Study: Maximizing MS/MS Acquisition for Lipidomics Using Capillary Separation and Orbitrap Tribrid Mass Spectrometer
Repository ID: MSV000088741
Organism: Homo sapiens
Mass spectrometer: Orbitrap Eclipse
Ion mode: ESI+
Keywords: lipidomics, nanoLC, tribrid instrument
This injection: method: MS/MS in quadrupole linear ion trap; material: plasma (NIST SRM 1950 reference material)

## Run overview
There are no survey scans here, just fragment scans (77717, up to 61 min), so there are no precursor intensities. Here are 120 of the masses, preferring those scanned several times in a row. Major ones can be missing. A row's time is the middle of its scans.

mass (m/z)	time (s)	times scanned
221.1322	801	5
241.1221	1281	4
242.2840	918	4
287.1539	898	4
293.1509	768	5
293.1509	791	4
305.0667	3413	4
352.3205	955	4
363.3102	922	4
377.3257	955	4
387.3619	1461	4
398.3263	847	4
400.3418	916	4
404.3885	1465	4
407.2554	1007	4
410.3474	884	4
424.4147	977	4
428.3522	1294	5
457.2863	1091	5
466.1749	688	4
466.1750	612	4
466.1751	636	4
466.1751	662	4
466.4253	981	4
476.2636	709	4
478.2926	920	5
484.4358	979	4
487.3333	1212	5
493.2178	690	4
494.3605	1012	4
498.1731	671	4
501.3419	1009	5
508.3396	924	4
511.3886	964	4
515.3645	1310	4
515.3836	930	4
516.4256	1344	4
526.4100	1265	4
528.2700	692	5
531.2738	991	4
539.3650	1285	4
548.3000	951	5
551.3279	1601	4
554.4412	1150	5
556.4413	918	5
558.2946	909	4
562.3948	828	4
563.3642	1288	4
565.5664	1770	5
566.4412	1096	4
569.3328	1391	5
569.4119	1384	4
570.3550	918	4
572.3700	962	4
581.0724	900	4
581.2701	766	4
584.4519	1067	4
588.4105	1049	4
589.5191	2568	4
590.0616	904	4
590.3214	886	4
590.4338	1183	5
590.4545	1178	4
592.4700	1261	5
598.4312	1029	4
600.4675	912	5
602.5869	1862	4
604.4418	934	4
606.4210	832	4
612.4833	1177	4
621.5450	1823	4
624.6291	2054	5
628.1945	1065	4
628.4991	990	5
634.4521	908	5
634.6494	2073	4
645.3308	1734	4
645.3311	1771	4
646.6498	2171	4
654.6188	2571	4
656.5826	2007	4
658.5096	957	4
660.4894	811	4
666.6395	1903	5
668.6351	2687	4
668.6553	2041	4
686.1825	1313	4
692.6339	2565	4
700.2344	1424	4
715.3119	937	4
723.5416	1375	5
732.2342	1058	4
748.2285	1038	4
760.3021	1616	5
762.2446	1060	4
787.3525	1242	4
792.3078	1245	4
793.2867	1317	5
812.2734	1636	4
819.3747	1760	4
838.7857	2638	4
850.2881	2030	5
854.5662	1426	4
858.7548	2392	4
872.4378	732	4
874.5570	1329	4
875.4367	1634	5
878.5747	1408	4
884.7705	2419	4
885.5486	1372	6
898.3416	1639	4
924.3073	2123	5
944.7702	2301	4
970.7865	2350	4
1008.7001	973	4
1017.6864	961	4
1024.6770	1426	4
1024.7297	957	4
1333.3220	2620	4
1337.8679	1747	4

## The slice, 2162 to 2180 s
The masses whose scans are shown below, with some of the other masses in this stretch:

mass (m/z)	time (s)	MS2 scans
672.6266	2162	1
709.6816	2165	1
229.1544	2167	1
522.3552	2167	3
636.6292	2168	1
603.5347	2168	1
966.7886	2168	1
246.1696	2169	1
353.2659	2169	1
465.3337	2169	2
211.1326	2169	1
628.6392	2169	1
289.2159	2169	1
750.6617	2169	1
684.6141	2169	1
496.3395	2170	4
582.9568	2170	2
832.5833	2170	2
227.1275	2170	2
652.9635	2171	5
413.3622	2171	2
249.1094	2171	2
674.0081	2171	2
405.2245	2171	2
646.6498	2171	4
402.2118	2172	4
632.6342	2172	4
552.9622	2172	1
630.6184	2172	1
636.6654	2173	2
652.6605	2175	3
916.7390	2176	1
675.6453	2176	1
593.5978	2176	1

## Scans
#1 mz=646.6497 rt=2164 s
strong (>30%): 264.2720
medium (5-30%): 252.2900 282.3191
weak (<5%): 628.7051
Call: Ion formula probably C43H84NO2+. Some main peaks are unassigned, so the spectrum may be mixed.

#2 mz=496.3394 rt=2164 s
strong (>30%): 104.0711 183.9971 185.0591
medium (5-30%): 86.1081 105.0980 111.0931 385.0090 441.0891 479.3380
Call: Ion formula probably C24H51NO7P+.

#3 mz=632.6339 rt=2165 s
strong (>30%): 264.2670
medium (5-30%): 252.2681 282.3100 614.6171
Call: The fragments point to ceramide: Cer 18:1;O2/24:0, C42H83NO3, [M+H-H2O]+.
Annotated peaks:
- 252.2681: C17H34N+
- 264.2670: C18H34N+

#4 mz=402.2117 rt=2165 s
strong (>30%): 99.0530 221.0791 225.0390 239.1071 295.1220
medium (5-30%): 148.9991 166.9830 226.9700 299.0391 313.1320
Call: Likely siloxane background ion. This scan alone may not settle the call.

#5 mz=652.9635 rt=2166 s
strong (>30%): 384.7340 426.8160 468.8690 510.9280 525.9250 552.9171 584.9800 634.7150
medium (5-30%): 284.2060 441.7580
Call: Likely inorganic or metal-containing ion.

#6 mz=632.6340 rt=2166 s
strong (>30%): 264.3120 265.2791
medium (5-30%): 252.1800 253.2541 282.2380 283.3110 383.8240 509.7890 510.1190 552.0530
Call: Ion formula probably C42H82NO2+. This scan alone may not settle the call. Some main peaks are unassigned, so the spectrum may be mixed.

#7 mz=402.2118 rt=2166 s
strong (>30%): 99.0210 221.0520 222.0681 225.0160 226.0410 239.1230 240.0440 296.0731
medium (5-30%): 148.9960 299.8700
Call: Likely siloxane background ion. This scan alone may not settle the call.

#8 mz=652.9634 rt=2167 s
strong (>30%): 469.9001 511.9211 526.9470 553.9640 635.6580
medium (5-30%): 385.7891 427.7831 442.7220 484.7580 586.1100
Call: Likely inorganic or metal-containing ion.

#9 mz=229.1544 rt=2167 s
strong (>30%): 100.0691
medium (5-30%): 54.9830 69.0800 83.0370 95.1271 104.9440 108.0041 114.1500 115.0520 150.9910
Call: Ion formula probably C11H21N2O3+. This scan alone may not settle the call. Some main peaks are unassigned, so the spectrum may be mixed.

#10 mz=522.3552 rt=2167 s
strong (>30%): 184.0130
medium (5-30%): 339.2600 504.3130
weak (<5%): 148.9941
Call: Ion formula C26H53NO7P+; adduct and structure open. Likely class: Glycerophospholipids. This scan alone may not settle the call.

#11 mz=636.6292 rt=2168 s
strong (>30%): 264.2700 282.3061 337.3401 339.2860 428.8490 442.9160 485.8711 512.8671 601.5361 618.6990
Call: Ion formula probably C41H82NO3+. Some main peaks are unassigned, so the spectrum may be mixed.

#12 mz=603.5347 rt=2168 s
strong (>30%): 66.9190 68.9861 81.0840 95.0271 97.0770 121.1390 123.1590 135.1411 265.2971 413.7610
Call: Ion formula probably C39H71O4+. This scan alone may not settle the call.

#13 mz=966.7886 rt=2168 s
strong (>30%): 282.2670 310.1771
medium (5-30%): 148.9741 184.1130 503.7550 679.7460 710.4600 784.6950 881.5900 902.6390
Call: Ion formula probably C57H109NO8P+. Some main peaks are unassigned, so the spectrum may be mixed.

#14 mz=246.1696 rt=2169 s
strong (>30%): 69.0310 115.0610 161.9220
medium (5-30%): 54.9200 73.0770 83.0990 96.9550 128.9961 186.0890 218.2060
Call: Ion formula probably C12H24NO4+. This scan alone may not settle the call. Some main peaks are unassigned, so the spectrum may be mixed.

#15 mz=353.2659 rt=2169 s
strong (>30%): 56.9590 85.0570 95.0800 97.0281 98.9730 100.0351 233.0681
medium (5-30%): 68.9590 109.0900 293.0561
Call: Unassigned.

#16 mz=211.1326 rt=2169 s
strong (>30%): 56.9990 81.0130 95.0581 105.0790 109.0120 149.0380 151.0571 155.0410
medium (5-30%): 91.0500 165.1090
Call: Ion formula probably C12H19O3+. This spectrum alone may not be enough to confirm it. Some main peaks are unassigned, so the spectrum may be mixed.

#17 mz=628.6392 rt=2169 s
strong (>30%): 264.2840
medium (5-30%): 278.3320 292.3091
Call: Ion formula probably C43H82NO+. This ion alone may not settle the call. Some main peaks are unassigned, so the spectrum may be mixed.

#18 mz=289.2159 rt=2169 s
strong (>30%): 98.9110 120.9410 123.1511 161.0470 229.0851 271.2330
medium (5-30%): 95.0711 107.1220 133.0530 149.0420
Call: Unknown.

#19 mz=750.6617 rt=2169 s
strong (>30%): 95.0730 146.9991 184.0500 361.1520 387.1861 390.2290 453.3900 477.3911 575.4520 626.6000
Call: Ion formula probably C46H88NO6+.

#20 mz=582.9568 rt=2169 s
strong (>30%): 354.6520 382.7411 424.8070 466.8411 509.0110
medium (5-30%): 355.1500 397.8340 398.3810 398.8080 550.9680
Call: Likely inorganic or metal-containing ion.

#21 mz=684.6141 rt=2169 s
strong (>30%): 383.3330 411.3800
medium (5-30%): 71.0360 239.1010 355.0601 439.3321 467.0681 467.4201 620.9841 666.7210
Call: Ion formula probably C41H82NO6+.

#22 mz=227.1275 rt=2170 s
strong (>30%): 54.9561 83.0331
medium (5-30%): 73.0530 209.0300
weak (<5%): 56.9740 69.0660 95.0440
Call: Ion formula C12H19O4+; adduct and structure open. This scan alone may not settle the call. Some main peaks are unassigned, so the spectrum may be mixed.

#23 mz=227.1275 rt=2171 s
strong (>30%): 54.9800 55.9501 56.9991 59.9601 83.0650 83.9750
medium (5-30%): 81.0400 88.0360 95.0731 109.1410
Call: Ion formula probably C12H19O4+. This scan alone may not settle the call. Some main peaks are unassigned, so the spectrum may be mixed.

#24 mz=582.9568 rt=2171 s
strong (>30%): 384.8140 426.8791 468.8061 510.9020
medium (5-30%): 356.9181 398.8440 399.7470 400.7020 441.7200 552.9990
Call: Likely inorganic or metal-containing ion.

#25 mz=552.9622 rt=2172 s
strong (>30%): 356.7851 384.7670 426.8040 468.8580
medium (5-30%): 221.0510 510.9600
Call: Likely inorganic or metal-containing ion.

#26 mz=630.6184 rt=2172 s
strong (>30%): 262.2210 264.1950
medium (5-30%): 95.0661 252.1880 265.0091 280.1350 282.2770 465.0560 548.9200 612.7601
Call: Likely the lipid Cer 42:2;O2 (C42H81NO3, [M+H-H2O]+).
Annotated peaks:
- 264.1950: C16H26NO2+

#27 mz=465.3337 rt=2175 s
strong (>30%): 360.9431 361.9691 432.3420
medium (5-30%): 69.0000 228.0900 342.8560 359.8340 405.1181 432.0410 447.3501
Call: No confident match or formula.

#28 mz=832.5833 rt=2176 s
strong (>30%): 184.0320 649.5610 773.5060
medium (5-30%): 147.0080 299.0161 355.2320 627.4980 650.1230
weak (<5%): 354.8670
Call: Ion formula C46H84NNaO8P+; adduct and structure open. This scan alone may not settle the call.

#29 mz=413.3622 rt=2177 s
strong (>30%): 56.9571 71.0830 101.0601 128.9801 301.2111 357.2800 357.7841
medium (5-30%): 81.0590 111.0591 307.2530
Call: Ion formula probably C25H49O4+.

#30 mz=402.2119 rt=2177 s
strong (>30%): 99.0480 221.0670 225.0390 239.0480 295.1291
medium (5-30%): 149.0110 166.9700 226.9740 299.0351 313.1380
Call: Likely siloxane background ion. This scan alone may not settle the call.

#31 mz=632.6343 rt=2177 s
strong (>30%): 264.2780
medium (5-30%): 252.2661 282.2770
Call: Ion formula probably C42H82NO2+. This ion alone may not settle the call. Some main peaks are unassigned, so the spectrum may be mixed.

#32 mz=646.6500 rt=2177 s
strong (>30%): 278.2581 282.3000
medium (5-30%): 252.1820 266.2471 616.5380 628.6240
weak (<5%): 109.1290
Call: Ion formula probably C43H84NO2+. This scan alone may not settle the call.

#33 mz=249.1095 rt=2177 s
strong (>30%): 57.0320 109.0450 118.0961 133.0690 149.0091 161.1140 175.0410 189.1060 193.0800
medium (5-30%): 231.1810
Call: Ion formula probably C12H18NaO4+. This ion alone may not settle the call. Some main peaks are unassigned, so the spectrum may be mixed.

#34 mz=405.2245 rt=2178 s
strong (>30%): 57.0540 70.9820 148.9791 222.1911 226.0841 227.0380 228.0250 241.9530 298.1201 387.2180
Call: Ion formula probably C21H34NaO6+. This ion alone may not settle the call.

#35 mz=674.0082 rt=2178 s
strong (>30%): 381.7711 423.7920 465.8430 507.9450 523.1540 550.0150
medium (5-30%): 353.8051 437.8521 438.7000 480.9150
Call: Likely inorganic or metal-containing ion.

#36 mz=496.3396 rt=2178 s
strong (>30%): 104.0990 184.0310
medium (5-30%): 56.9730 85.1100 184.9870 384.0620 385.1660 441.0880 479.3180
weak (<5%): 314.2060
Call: Ion formula probably C24H51NO7P+. This scan alone may not settle the call.

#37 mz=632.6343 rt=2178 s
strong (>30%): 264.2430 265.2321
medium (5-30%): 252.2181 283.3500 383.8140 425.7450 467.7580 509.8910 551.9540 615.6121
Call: Ion formula probably C42H82NO2+.

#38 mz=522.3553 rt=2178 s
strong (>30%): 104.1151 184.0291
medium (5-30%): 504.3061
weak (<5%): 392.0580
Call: Ion formula C26H53NO7P+; adduct and structure open. This scan alone may not settle the call.

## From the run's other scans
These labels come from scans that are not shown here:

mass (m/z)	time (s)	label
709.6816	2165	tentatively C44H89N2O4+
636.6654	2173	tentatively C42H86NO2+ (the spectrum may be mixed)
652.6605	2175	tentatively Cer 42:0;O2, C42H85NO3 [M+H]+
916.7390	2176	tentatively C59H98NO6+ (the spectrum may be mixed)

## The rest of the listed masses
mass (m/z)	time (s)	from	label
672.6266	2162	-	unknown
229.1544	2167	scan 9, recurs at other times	tentatively C11H21N2O3+ (the spectrum may be mixed) (perhaps background, or a peak's tail)
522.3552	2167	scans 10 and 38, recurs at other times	probably C26H53NO7P+ (perhaps background, or a peak's tail)
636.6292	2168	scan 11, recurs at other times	tentatively C41H82NO3+ (the spectrum may be mixed) (perhaps background, or a peak's tail)
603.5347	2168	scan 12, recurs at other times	tentatively C39H71O4+ (perhaps background, or a peak's tail)
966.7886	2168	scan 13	tentatively C57H109NO8P+ (the spectrum may be mixed)
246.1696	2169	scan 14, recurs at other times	tentatively C12H24NO4+ (the spectrum may be mixed) (perhaps background, or a peak's tail)
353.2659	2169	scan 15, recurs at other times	unknown (perhaps background, or a peak's tail)
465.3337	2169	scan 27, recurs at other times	unknown (perhaps background, or a peak's tail)
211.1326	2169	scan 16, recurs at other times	tentatively C12H19O3+ (the spectrum may be mixed) (perhaps background, or a peak's tail)
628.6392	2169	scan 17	tentatively C43H82NO+ (the spectrum may be mixed)
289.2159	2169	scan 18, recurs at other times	unknown (perhaps background, or a peak's tail)
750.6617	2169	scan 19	tentatively C46H88NO6+
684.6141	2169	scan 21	tentatively C41H82NO6+
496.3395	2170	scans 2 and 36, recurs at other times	tentatively C24H51NO7P+ (perhaps background, or a peak's tail)
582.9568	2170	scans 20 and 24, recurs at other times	probably an inorganic or metal-containing ion (perhaps background, or a peak's tail)
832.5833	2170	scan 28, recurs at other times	probably C46H84NNaO8P+ (perhaps background, or a peak's tail)
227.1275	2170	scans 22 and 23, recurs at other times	probably C12H19O4+ (the spectrum may be mixed) (perhaps background, or a peak's tail)
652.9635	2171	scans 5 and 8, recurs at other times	probably an inorganic or metal-containing ion (perhaps background, or a peak's tail)
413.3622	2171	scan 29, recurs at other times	tentatively C25H49O4+ (perhaps background, or a peak's tail)
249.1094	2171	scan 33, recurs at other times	tentatively C12H18NaO4+ (the spectrum may be mixed) (perhaps background, or a peak's tail)
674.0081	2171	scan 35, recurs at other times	probably an inorganic or metal-containing ion (perhaps background, or a peak's tail)
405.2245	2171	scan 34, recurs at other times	tentatively C21H34NaO6+ (perhaps background, or a peak's tail)
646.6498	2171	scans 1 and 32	tentatively C43H84NO2+ (the spectrum may be mixed)
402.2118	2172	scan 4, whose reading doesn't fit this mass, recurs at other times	unknown (perhaps background, or a peak's tail)
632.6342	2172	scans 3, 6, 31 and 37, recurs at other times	Cer 18:1;O2/24:0, C42H83NO3 [M+H-H2O]+ (perhaps background, or a peak's tail)
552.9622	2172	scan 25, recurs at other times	probably an inorganic or metal-containing ion (perhaps background, or a peak's tail)
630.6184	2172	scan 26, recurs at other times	likely Cer 42:2;O2, C42H81NO3 [M+H-H2O]+ (perhaps background, or a peak's tail)
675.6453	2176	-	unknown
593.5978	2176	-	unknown